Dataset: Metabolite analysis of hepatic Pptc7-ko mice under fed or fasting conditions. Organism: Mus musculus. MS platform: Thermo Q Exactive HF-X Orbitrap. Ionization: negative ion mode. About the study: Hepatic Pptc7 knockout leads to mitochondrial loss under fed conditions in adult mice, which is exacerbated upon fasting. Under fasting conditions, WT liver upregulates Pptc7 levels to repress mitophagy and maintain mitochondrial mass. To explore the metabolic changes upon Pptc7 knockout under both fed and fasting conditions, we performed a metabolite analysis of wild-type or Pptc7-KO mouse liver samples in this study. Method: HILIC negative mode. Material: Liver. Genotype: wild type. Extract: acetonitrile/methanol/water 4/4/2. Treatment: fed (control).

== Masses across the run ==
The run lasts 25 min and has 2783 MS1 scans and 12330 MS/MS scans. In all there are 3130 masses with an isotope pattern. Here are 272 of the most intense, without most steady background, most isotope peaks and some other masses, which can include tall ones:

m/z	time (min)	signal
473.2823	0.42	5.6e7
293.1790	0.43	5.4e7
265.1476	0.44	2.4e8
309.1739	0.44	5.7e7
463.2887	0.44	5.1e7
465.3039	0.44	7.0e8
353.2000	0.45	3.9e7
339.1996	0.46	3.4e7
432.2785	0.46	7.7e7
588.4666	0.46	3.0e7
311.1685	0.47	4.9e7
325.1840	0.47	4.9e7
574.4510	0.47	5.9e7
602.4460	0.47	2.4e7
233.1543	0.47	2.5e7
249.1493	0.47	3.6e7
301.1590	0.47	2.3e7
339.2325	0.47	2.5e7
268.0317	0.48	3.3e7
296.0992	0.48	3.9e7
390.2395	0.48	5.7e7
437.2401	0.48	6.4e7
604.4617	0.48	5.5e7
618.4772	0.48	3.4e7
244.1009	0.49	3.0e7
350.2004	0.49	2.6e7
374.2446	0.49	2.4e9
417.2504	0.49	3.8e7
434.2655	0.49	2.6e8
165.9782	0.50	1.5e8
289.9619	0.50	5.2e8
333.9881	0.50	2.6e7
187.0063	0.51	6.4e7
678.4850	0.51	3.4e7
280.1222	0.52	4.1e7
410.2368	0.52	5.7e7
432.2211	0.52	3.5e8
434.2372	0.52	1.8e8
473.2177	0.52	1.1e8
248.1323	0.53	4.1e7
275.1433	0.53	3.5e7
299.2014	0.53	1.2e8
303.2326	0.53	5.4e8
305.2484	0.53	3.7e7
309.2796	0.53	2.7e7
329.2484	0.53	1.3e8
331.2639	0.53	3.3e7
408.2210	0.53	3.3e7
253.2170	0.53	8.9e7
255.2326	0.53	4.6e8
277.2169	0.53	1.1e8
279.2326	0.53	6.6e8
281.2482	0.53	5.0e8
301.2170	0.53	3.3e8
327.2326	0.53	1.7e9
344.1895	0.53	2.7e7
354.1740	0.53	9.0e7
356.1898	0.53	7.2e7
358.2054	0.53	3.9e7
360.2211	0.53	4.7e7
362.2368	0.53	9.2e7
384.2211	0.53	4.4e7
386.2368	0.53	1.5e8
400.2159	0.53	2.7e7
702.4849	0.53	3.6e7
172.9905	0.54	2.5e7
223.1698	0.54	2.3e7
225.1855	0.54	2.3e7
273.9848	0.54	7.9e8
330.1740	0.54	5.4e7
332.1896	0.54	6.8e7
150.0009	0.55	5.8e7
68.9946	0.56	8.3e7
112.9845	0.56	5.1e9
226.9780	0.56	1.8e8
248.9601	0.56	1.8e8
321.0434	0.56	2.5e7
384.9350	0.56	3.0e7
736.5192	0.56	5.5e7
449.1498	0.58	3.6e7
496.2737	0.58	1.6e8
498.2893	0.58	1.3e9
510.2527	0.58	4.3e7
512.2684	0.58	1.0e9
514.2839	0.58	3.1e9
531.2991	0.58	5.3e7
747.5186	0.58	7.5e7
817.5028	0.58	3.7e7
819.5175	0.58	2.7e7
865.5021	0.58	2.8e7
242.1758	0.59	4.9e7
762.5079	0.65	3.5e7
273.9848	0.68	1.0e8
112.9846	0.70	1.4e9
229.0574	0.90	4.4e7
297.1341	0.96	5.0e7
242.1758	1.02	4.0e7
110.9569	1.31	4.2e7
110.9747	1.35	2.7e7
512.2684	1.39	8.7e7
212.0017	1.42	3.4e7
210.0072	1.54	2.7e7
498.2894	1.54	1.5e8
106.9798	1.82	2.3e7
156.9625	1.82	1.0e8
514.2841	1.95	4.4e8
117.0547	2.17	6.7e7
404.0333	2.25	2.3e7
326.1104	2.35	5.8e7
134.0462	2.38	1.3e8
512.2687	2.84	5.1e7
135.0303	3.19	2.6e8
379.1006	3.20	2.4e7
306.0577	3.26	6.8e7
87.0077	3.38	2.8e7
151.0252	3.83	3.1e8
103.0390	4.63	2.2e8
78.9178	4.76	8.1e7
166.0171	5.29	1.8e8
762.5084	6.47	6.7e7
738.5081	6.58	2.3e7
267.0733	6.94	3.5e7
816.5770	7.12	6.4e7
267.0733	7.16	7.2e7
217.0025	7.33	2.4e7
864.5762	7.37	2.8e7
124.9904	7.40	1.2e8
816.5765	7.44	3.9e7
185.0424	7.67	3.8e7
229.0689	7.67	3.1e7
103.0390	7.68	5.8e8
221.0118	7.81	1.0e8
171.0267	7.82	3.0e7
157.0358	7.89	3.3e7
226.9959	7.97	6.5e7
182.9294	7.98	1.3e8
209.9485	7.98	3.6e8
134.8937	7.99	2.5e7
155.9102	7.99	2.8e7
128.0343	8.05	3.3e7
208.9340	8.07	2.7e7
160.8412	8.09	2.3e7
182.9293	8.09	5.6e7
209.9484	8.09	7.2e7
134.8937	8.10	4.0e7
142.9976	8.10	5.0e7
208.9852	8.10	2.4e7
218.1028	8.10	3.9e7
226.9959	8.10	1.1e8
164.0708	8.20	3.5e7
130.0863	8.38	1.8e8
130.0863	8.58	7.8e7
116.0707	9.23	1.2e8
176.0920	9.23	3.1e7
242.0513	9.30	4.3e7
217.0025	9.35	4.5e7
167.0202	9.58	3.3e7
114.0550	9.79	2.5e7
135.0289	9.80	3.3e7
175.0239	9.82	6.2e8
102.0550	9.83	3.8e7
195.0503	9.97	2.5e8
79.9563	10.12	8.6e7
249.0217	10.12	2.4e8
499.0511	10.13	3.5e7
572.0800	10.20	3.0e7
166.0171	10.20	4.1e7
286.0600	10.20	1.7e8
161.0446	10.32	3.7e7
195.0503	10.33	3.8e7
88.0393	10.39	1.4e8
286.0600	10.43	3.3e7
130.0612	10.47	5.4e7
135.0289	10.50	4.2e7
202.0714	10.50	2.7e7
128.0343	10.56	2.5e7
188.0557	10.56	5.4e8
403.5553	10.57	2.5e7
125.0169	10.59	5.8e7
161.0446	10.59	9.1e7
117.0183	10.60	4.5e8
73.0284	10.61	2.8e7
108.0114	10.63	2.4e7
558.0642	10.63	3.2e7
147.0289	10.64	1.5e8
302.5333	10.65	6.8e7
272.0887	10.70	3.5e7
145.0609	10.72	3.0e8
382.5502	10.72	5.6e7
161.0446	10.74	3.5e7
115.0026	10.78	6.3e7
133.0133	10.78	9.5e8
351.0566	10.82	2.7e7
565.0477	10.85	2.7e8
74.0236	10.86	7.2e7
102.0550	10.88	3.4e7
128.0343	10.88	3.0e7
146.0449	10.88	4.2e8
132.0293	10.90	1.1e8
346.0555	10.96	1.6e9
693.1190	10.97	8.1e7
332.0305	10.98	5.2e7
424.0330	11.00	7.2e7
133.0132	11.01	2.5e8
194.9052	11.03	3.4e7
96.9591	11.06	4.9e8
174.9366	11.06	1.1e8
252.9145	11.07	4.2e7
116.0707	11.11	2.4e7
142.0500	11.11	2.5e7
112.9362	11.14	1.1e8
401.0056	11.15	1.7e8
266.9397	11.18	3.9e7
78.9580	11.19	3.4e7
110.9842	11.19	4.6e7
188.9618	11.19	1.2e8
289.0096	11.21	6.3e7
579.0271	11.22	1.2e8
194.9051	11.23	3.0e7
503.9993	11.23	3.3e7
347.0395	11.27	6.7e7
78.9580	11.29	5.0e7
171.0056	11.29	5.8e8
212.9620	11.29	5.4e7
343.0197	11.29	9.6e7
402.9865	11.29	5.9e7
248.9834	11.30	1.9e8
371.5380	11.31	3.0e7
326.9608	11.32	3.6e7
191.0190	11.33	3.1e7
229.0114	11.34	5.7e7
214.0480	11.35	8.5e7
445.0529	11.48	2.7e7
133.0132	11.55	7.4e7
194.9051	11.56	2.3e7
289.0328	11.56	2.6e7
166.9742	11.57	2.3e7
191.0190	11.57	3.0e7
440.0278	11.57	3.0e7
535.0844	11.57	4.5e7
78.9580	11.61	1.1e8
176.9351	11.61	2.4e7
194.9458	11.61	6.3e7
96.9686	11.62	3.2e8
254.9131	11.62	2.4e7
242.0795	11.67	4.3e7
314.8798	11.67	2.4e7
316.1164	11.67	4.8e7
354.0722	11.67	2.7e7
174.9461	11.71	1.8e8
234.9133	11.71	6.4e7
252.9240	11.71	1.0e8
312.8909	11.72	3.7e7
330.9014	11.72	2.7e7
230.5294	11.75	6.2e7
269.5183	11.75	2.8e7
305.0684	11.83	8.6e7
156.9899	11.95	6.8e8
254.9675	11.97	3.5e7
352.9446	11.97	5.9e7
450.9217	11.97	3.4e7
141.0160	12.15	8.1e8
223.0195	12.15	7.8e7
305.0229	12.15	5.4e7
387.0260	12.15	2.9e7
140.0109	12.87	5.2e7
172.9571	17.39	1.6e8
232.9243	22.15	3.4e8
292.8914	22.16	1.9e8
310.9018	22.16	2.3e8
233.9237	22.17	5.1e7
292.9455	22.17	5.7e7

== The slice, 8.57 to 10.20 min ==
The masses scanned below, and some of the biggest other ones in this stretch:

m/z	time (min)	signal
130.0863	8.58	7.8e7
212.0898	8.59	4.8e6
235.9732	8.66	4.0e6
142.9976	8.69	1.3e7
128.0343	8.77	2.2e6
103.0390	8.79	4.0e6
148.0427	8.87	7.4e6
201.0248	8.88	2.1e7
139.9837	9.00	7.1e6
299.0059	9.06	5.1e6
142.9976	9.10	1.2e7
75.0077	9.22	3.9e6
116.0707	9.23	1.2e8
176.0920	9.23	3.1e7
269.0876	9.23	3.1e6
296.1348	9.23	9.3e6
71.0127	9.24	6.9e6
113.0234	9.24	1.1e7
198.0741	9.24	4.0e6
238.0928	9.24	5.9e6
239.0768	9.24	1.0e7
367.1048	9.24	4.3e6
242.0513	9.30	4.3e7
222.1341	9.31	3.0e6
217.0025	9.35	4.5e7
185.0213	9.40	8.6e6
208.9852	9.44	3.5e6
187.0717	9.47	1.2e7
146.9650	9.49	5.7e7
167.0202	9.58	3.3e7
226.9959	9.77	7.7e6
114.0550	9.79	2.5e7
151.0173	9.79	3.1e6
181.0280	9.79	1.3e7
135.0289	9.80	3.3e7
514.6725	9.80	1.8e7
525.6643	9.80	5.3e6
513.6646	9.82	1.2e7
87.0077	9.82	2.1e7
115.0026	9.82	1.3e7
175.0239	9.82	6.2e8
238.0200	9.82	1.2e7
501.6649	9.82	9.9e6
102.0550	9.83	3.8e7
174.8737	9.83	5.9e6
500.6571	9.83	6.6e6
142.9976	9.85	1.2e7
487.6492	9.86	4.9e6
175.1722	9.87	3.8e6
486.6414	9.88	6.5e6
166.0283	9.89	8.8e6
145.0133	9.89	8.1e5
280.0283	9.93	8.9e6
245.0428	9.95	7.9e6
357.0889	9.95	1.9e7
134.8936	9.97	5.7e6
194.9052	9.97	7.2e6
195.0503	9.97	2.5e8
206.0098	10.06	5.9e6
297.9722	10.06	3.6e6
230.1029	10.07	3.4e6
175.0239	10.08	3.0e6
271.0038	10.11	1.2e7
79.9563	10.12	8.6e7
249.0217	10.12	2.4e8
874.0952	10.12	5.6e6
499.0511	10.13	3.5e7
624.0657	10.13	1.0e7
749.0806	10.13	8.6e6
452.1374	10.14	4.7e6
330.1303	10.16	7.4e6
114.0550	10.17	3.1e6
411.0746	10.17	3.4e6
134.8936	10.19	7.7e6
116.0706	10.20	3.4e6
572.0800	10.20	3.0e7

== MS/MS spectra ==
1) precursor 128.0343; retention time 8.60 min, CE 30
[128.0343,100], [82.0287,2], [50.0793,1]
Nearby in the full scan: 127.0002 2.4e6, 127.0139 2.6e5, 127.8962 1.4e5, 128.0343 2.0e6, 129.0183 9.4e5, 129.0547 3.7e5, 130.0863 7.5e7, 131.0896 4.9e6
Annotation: The ion is C5H6NO3-.
Peaks: 128.0343: C5H6NO3- (precursor); 82.0287: C4H4NO-

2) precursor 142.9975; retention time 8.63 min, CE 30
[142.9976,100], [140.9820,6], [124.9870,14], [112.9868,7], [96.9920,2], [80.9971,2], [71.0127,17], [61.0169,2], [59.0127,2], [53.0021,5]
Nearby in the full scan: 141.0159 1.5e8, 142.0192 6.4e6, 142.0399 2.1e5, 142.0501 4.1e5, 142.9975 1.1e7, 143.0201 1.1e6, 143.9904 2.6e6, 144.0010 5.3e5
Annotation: The ion is C5H3O5-.
Peaks: 142.9976: C5H3O5- (precursor); 112.9868: C4HO4-; 96.9920: C4HO3-; 80.9971: C4HO2-; 71.0127: C3H3O2-; 59.0127: C2H3O2-; 53.0021: C3HO-

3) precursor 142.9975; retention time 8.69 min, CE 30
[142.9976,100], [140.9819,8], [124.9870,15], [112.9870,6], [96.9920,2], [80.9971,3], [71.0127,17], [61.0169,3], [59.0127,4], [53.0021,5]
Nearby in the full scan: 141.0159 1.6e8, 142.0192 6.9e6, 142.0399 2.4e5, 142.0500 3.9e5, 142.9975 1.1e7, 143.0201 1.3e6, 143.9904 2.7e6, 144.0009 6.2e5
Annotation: The ion is C5H3O5-.
Peaks: 142.9976: C5H3O5- (precursor); 112.9870: C4HO4-; 96.9920: C4HO3-; 80.9971: C4HO2-; 71.0127: C3H3O2-; 59.0127: C2H3O2-; 53.0021: C3HO-

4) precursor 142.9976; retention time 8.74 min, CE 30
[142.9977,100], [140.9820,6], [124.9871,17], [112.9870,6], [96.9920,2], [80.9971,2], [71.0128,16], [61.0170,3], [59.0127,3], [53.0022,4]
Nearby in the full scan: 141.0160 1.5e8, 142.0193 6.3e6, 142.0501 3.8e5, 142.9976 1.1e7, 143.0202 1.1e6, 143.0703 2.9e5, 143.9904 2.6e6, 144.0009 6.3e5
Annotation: The ion is C5H3O5-.
Peaks: 142.9977: C5H3O5- (precursor); 112.9870: C4HO4-; 96.9920: C4HO3-; 80.9971: C4HO2-; 71.0128: C3H3O2-; 59.0127: C2H3O2-; 53.0022: C3HO-

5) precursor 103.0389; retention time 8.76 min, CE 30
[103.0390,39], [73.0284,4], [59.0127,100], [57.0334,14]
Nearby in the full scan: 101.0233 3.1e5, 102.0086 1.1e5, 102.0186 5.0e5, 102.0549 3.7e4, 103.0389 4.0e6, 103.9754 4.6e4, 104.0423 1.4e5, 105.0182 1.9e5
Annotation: Mass differences fit CH2O2 to 57.0334. No formula scored well. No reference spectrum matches.

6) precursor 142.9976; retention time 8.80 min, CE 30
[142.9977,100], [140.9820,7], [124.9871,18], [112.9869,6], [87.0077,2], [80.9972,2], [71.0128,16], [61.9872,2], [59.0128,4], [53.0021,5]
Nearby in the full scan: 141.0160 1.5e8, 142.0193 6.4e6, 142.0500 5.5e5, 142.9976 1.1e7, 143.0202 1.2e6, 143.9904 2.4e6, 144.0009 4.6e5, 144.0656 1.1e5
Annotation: The ion is C5H3O5-.
Peaks: 142.9977: C5H3O5- (precursor); 112.9869: C4HO4-; 87.0077: C3H3O3-; 80.9972: C4HO2-; 71.0128: C3H3O2-; 59.0128: C2H3O2-; 53.0021: C3HO-

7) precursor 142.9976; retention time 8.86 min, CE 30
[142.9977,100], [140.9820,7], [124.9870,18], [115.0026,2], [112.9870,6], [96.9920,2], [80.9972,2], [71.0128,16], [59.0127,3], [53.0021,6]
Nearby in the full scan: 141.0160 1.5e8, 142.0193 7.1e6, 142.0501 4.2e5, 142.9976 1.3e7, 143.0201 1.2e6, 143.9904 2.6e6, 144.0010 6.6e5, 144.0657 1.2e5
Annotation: The ion is C5H3O5-.
Peaks: 142.9977: C5H3O5- (precursor); 115.0026: C4H3O4-; 112.9870: C4HO4-; 96.9920: C4HO3-; 80.9972: C4HO2-; 71.0128: C3H3O2-; 59.0127: C2H3O2-; 53.0021: C3HO-

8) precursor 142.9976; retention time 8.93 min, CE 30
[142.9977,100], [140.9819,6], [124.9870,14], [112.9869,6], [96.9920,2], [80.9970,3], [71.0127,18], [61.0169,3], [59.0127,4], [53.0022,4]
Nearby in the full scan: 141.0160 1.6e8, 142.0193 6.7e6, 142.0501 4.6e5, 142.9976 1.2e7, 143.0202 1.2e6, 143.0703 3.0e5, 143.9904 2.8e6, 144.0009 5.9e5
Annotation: The ion is C5H3O5-.
Peaks: 142.9977: C5H3O5- (precursor); 112.9869: C4HO4-; 96.9920: C4HO3-; 80.9970: C4HO2-; 71.0127: C3H3O2-; 59.0127: C2H3O2-; 53.0022: C3HO-

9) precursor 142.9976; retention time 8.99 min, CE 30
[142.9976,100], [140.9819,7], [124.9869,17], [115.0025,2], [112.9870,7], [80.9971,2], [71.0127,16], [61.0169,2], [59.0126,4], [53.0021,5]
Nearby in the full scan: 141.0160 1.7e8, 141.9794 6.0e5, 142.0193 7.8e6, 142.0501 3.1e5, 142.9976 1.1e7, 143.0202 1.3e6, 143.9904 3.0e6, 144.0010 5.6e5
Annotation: The ion is C5H3O5-.
Peaks: 142.9976: C5H3O5- (precursor); 115.0025: C4H3O4-; 112.9870: C4HO4-; 80.9971: C4HO2-; 71.0127: C3H3O2-; 59.0126: C2H3O2-; 53.0021: C3HO-

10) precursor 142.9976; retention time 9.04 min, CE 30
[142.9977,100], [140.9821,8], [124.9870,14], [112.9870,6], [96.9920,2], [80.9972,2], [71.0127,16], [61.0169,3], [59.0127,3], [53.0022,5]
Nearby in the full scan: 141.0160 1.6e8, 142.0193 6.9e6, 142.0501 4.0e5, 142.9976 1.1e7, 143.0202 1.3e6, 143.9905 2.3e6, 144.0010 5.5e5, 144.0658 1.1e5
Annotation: The ion is C5H3O5-.
Peaks: 142.9977: C5H3O5- (precursor); 112.9870: C4HO4-; 96.9920: C4HO3-; 80.9972: C4HO2-; 71.0127: C3H3O2-; 59.0127: C2H3O2-; 53.0022: C3HO-

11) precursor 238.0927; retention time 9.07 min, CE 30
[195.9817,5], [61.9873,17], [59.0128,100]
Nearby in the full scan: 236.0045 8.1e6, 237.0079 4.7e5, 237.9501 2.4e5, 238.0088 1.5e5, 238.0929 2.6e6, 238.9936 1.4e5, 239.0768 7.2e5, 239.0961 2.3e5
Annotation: The ion is C8H16NO7-.
Peaks: 59.0128: C2H3O2-

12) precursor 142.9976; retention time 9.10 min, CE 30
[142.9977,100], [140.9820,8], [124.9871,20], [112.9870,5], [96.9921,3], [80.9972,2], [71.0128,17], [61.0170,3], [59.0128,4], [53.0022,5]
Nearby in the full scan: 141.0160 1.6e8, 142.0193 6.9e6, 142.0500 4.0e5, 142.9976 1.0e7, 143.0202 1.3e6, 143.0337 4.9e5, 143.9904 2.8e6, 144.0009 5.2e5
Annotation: The ion is C5H3O5-.
Peaks: 142.9977: C5H3O5- (precursor); 112.9870: C4HO4-; 96.9921: C4HO3-; 80.9972: C4HO2-; 71.0128: C3H3O2-; 59.0128: C2H3O2-; 53.0022: C3HO-

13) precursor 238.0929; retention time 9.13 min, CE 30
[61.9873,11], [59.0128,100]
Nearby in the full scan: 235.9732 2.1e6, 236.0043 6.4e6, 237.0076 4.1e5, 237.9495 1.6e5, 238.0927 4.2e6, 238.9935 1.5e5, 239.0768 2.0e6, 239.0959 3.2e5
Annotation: The ion is C8H16NO7-.
Peaks: 59.0128: C2H3O2-

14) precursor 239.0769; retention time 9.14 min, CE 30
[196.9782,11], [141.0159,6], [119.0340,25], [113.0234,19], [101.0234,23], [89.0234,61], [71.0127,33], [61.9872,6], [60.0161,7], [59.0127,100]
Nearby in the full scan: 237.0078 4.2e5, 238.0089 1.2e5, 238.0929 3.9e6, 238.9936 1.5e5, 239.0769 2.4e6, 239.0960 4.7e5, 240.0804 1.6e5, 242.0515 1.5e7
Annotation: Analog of Perseitol (OCC(O)C(O)C(O)C(O)C(O)CO); mass difference +27.9949, +CO. Likely C8H16O8, observed as [M-H]-. The scaffold is a hypothesis.
Peaks: 119.0340: C4H7O4-; 113.0234: C5H5O3-; 101.0234: C4H5O3-; 89.0234: C3H5O3-; 71.0127: C3H3O2-; 59.0127: C2H3O2-

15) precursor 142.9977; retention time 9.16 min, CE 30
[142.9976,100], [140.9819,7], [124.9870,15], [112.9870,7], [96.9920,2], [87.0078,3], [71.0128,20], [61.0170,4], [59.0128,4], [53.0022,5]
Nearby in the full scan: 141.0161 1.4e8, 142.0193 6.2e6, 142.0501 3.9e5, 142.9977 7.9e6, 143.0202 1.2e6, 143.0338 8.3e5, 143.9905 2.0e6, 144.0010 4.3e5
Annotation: The ion is C5H3O5-.
Peaks: 142.9976: C5H3O5- (precursor); 112.9870: C4HO4-; 96.9920: C4HO3-; 87.0078: C3H3O3-; 71.0128: C3H3O2-; 59.0128: C2H3O2-; 53.0022: C3HO-

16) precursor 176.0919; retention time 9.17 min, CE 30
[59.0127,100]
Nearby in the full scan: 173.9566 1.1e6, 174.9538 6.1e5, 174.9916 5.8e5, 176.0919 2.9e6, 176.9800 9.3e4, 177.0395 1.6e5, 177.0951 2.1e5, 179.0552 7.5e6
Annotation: The ion is C7H14NO4-.
Peaks: 59.0127: C2H3O2-

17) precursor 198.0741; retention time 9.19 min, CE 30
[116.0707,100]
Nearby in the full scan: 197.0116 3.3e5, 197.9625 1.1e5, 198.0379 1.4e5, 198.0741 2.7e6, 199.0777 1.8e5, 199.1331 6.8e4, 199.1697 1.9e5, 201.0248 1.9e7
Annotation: Elutes with scan 16, and together they fit one molecule, C5H11NO2, as [M+CH3COO]- there and [M-H+CH3COONa]- here. The ion is then C7H13NNaO4-.
Peaks: 116.0707: C5H10NO2-

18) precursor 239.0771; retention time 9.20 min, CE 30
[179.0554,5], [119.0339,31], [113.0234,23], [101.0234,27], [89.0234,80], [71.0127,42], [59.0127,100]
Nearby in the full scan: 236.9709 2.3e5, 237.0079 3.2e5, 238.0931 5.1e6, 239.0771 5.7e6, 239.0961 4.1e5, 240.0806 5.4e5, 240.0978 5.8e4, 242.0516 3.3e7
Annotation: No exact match. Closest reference: Mannitol, OCC(O)C(O)C(O)C(O)CO ([M-H]- 181.0718), shifted by +58.0055 (+C2H2O2). Ion C8H15O8-, neutral C8H16O8. The formula is firmer than the structure.
Peaks: 119.0339: C4H7O4-; 113.0234: C5H5O3-; 101.0234: C4H5O3-; 89.0234: C3H5O3-; 71.0127: C3H3O2-; 59.0127: C2H3O2-

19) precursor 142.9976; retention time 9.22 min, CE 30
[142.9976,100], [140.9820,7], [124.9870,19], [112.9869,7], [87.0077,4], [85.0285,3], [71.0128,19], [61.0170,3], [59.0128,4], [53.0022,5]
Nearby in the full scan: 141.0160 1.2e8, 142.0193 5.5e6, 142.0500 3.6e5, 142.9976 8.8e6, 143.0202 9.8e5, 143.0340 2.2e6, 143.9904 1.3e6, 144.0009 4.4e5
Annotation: The ion is C5H3O5-.
Peaks: 142.9976: C5H3O5- (precursor); 112.9869: C4HO4-; 87.0077: C3H3O3-; 71.0128: C3H3O2-; 59.0128: C2H3O2-; 53.0022: C3HO-

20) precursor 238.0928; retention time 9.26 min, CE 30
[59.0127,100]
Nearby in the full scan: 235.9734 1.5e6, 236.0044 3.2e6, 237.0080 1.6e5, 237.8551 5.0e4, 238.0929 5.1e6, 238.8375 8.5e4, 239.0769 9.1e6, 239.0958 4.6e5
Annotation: The ion is C8H16NO7-.
Peaks: 59.0127: C2H3O2-

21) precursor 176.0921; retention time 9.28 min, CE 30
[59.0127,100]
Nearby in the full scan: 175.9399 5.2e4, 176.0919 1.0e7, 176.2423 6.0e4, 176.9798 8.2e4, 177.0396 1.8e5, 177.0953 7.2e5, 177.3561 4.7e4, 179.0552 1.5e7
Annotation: The ion is C7H14NO4-.
Peaks: 59.0127: C2H3O2-

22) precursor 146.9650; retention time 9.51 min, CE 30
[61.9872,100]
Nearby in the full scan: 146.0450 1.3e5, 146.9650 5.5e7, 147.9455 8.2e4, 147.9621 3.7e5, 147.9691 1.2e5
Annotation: Likely inorganic or metal-containing ion.

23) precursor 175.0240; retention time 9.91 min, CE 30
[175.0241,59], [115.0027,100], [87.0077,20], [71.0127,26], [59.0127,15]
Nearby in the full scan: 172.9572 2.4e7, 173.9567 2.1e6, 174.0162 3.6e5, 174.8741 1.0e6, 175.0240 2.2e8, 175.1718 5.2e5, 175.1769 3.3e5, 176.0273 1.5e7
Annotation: [M-H]- of Ascorbic acid (C6H8O6); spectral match. O=C1OC(C(O)CO)C(O)=C1O Ambiguous: OCC(O)c1oc(O)c(O)c1O fits too.
Peaks: 175.0241: C6H7O6- (precursor); 115.0027: C4H3O4-; 87.0077: C3H3O3-; 71.0127: C3H3O2-; 59.0127: C2H3O2-

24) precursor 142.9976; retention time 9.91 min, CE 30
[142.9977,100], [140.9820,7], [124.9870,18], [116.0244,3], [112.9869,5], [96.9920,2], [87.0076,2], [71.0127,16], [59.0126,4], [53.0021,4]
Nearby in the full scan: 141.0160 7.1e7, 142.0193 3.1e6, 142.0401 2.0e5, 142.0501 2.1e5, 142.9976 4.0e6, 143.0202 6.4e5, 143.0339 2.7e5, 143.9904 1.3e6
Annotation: The ion is C5H3O5-.
Peaks: 142.9977: C5H3O5- (precursor); 112.9869: C4HO4-; 96.9920: C4HO3-; 87.0076: C3H3O3-; 71.0127: C3H3O2-; 59.0126: C2H3O2-; 53.0021: C3HO-

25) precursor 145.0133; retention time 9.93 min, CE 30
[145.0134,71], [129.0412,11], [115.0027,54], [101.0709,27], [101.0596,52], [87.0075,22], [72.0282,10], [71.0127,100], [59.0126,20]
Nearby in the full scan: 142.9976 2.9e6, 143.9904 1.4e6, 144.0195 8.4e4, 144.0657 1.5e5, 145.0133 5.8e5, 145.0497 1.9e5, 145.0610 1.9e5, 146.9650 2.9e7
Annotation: The ion is C5H5O5-.
Peaks: 145.0134: C5H5O5- (precursor); 115.0027: C4H3O4-; 87.0075: C3H3O3-; 71.0127: C3H3O2-; 59.0126: C2H3O2-

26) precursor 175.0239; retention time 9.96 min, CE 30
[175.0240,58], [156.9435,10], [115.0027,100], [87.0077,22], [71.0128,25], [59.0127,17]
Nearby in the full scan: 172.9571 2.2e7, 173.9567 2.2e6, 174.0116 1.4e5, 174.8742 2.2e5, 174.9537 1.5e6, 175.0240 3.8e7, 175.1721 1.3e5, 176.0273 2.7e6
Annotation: Ascorbic acid, C6H8O6, [M-H]-, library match (level 2). SMILES OC(CO)C1OC(=O)C(O)=C1O Could also be OCC(O)c1oc(O)c(O)c1O. Belongs to Organoheterocyclic compounds > Dihydrofurans.
Peaks: 175.0240: C6H7O6- (precursor); 115.0027: C4H3O4-; 87.0077: C3H3O3-; 71.0128: C3H3O2-; 59.0127: C2H3O2-

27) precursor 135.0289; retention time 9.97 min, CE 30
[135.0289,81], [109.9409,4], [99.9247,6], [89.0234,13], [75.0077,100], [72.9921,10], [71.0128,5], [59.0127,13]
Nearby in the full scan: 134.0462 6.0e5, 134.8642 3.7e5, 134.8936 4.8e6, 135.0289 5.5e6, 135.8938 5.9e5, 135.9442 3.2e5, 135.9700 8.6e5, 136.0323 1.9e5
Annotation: The ion is C4H7O5-. Likely class: Organooxygen compounds.
Peaks: 135.0289: C4H7O5- (precursor); 89.0234: C3H5O3-; 75.0077: C2H3O3-; 72.9921: C2HO3-; 71.0128: C3H3O2-; 59.0127: C2H3O2-

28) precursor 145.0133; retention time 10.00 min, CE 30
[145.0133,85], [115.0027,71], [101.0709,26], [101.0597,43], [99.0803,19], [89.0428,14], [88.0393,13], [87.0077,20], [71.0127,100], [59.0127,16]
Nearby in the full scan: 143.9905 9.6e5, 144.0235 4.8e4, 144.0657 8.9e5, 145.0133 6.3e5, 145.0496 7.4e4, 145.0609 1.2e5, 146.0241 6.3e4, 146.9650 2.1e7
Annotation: The ion is C5H5O5-.
Peaks: 145.0133: C5H5O5- (precursor); 115.0027: C4H3O4-; 87.0077: C3H3O3-; 71.0127: C3H3O2-; 59.0127: C2H3O2-

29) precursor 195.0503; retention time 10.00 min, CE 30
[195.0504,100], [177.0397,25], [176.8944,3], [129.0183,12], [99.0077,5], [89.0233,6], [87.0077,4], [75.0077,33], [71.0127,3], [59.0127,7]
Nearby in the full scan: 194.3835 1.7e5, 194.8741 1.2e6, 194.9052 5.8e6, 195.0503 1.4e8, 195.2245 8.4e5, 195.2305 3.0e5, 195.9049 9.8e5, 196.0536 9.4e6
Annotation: Tentative: Gluconic acid (C6H12O7, [M-H]-), O=C(O)C(O)C(O)C(O)C(O)CO, or a close isomer.
Peaks: 195.0504: C6H11O7- (precursor); 177.0397: C6H9O6-; 129.0183: C5H5O4-; 99.0077: C4H3O3-; 89.0233: C3H5O3-; 87.0077: C3H3O3-; 75.0077: C2H3O3-; 71.0127: C3H3O2-; 59.0127: C2H3O2-

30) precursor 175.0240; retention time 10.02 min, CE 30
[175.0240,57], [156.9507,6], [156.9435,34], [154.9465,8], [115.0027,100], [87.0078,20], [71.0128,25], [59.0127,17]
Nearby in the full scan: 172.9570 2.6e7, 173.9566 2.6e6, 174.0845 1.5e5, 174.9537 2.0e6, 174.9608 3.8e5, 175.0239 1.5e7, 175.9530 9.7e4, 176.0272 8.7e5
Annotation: [M-H]-, C6H8O6, O=C1OC(C(O)CO)C(O)=C1O, Ascorbic acid [level 2] The spectrum does not separate it from OCC(O)c1oc(O)c(O)c1O. Class: Organoheterocyclic compounds > Dihydrofurans.
Peaks: 175.0240: C6H7O6- (precursor); 115.0027: C4H3O4-; 87.0078: C3H3O3-; 71.0128: C3H3O2-; 59.0127: C2H3O2-

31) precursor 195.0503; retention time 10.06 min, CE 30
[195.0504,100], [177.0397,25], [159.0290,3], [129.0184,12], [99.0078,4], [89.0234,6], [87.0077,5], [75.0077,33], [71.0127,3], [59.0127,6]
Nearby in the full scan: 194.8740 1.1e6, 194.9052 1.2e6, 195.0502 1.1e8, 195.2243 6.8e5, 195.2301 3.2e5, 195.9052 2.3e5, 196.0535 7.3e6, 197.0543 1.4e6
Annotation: Tentative: Gluconic acid (C6H12O7, [M-H]-), O=C(O)C(O)C(O)C(O)C(O)CO, or a close isomer. Class: Organic oxygen compounds / Organooxygen compounds.
Peaks: 195.0504: C6H11O7- (precursor); 177.0397: C6H9O6-; 159.0290: C6H7O5-; 129.0184: C5H5O4-; 99.0078: C4H3O3-; 89.0234: C3H5O3-; 87.0077: C3H3O3-; 75.0077: C2H3O3-; 71.0127: C3H3O2-; 59.0127: C2H3O2-

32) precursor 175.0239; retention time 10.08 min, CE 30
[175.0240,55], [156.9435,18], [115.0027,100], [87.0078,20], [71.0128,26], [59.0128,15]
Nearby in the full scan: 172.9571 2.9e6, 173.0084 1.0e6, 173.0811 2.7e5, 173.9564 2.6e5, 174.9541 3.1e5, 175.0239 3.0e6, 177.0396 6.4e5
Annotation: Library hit: Ascorbic acid; C6H8O6; [M-H]-; O=C1OC(C(O)CO)C(O)=C1O. Could also be OCC(O)c1oc(O)c(O)c1O. Class: Organoheterocyclic compounds > Dihydrofurans.
Peaks: 175.0240: C6H7O6- (precursor); 115.0027: C4H3O4-; 87.0078: C3H3O3-; 71.0128: C3H3O2-; 59.0128: C2H3O2-

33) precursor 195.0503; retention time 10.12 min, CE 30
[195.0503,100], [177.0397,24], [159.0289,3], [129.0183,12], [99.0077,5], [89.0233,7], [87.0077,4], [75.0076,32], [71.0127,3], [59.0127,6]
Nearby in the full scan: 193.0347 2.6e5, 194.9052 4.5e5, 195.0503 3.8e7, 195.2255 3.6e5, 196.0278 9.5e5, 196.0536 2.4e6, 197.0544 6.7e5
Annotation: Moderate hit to Gluconic acid, O=C(O)C(O)C(O)C(O)C(O)CO; C6H12O7 as [M-H]-. The formula is firmer than the structure.
Peaks: 195.0503: C6H11O7- (precursor); 177.0397: C6H9O6-; 159.0289: C6H7O5-; 129.0183: C5H5O4-; 99.0077: C4H3O3-; 89.0233: C3H5O3-; 87.0077: C3H3O3-; 75.0076: C2H3O3-; 71.0127: C3H3O2-; 59.0127: C2H3O2-

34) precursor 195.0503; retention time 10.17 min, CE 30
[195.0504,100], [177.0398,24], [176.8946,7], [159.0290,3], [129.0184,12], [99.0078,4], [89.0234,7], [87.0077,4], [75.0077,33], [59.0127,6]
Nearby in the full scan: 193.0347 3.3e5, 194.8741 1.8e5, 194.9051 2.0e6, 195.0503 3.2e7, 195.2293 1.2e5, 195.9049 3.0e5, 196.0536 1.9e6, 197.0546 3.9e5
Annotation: C6H12O7, [M-H]-: Gluconic acid or an isomer (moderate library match). O=C(O)C(O)C(O)C(O)C(O)CO.
Peaks: 195.0504: C6H11O7- (precursor); 177.0398: C6H9O6-; 159.0290: C6H7O5-; 129.0184: C5H5O4-; 99.0078: C4H3O3-; 89.0234: C3H5O3-; 87.0077: C3H3O3-; 75.0077: C2H3O3-; 59.0127: C2H3O2-

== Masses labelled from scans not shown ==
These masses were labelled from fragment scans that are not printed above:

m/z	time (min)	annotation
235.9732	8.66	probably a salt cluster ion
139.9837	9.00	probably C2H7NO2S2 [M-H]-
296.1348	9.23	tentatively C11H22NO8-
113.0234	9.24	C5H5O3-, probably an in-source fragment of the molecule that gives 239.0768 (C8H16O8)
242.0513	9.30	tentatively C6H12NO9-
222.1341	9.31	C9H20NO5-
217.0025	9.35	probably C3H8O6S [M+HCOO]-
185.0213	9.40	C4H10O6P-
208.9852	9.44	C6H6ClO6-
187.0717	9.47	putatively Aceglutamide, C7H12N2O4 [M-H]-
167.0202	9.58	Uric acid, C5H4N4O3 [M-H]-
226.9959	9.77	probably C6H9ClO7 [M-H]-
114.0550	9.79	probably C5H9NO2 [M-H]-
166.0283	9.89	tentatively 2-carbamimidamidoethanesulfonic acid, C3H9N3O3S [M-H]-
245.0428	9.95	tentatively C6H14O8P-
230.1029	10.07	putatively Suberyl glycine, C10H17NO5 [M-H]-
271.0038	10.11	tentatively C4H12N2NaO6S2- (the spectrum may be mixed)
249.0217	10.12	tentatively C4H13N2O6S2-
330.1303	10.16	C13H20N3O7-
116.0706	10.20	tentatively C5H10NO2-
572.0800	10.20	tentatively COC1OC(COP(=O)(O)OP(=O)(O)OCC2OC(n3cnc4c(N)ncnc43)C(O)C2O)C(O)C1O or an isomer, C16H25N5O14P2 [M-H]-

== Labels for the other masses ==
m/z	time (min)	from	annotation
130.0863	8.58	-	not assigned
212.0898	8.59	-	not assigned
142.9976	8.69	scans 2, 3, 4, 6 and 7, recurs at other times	C5H3O5- (perhaps background, or a peak's tail)
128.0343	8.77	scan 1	C5H6NO3-
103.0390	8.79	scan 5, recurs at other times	not assigned (perhaps background, or a peak's tail)
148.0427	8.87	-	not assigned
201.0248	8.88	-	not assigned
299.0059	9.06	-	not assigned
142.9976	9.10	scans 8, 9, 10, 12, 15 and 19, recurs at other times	C5H3O5- (perhaps background, or a peak's tail)
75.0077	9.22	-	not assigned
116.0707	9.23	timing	probably [M-H]- of the molecule that gives 176.0920 (C5H11NO2)
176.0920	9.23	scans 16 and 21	C7H14NO4-, which with 116.0707 and 198.0741 fits [M+CH3COO]- of C5H11NO2
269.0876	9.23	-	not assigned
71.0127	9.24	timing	probably an in-source fragment of the molecule that gives 239.0768 (C8H16O8)
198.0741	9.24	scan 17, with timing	probably [M-H+CH3COONa]- of the molecule that gives 176.0920 (C5H11NO2)
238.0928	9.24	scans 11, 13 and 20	C8H16NO7-
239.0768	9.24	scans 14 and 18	probably C8H16O8 [M-H]-
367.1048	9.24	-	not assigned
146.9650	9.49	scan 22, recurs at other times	probably an inorganic or metal-containing ion (perhaps background, or a peak's tail)
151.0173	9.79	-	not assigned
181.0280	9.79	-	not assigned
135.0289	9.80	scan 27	C4H7O5-
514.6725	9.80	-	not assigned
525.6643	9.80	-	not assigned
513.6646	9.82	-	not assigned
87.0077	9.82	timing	probably an in-source fragment of the molecule that gives 175.0239 (putatively Ascorbic acid or an isomer)
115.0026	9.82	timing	probably an in-source fragment of the molecule that gives 175.0239 (putatively Ascorbic acid or an isomer)
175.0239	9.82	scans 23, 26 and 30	putatively Ascorbic acid or an isomer, C6H8O6 [M-H]-
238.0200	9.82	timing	probably [M+NO3]- of the molecule that gives 175.0239 (putatively Ascorbic acid or an isomer)
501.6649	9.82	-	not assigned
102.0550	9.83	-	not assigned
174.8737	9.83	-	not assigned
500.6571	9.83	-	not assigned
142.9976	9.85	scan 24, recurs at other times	C5H3O5- (perhaps background, or a peak's tail)
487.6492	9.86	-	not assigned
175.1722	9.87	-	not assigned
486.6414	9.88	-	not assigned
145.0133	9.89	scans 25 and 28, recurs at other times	C5H5O5- (perhaps background, or a peak's tail)
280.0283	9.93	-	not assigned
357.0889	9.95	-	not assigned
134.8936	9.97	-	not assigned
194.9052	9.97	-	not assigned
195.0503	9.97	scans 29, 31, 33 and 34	tentatively Gluconic acid or an isomer, C6H12O7 [M-H]-
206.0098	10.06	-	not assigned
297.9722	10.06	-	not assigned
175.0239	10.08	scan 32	putatively Ascorbic acid or an isomer, C6H8O6 [M-H]-
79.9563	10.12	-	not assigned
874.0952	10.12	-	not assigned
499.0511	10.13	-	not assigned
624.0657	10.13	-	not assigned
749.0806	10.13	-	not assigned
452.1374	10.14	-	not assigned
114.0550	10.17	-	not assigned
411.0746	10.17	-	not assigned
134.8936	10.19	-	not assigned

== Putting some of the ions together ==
- At 9.23 min, 3 masses probably come from one molecule, C5H11NO2: 176.0920 [M+CH3COO]-, 116.0707 [M-H]- and 198.0741 [M-H+CH3COONa]-.
- At 9.24 min, 3 masses probably come from one molecule, C8H16O8: 239.0768 [M-H]-, 71.0127 fragment and 113.0234 fragment.
- At 9.82 min, 4 masses probably come from one molecule, putatively Ascorbic acid or an isomer (C6H8O6): 175.0239 [M-H]-, 238.0200 [M+NO3]-, 87.0077 fragment and 115.0026 fragment.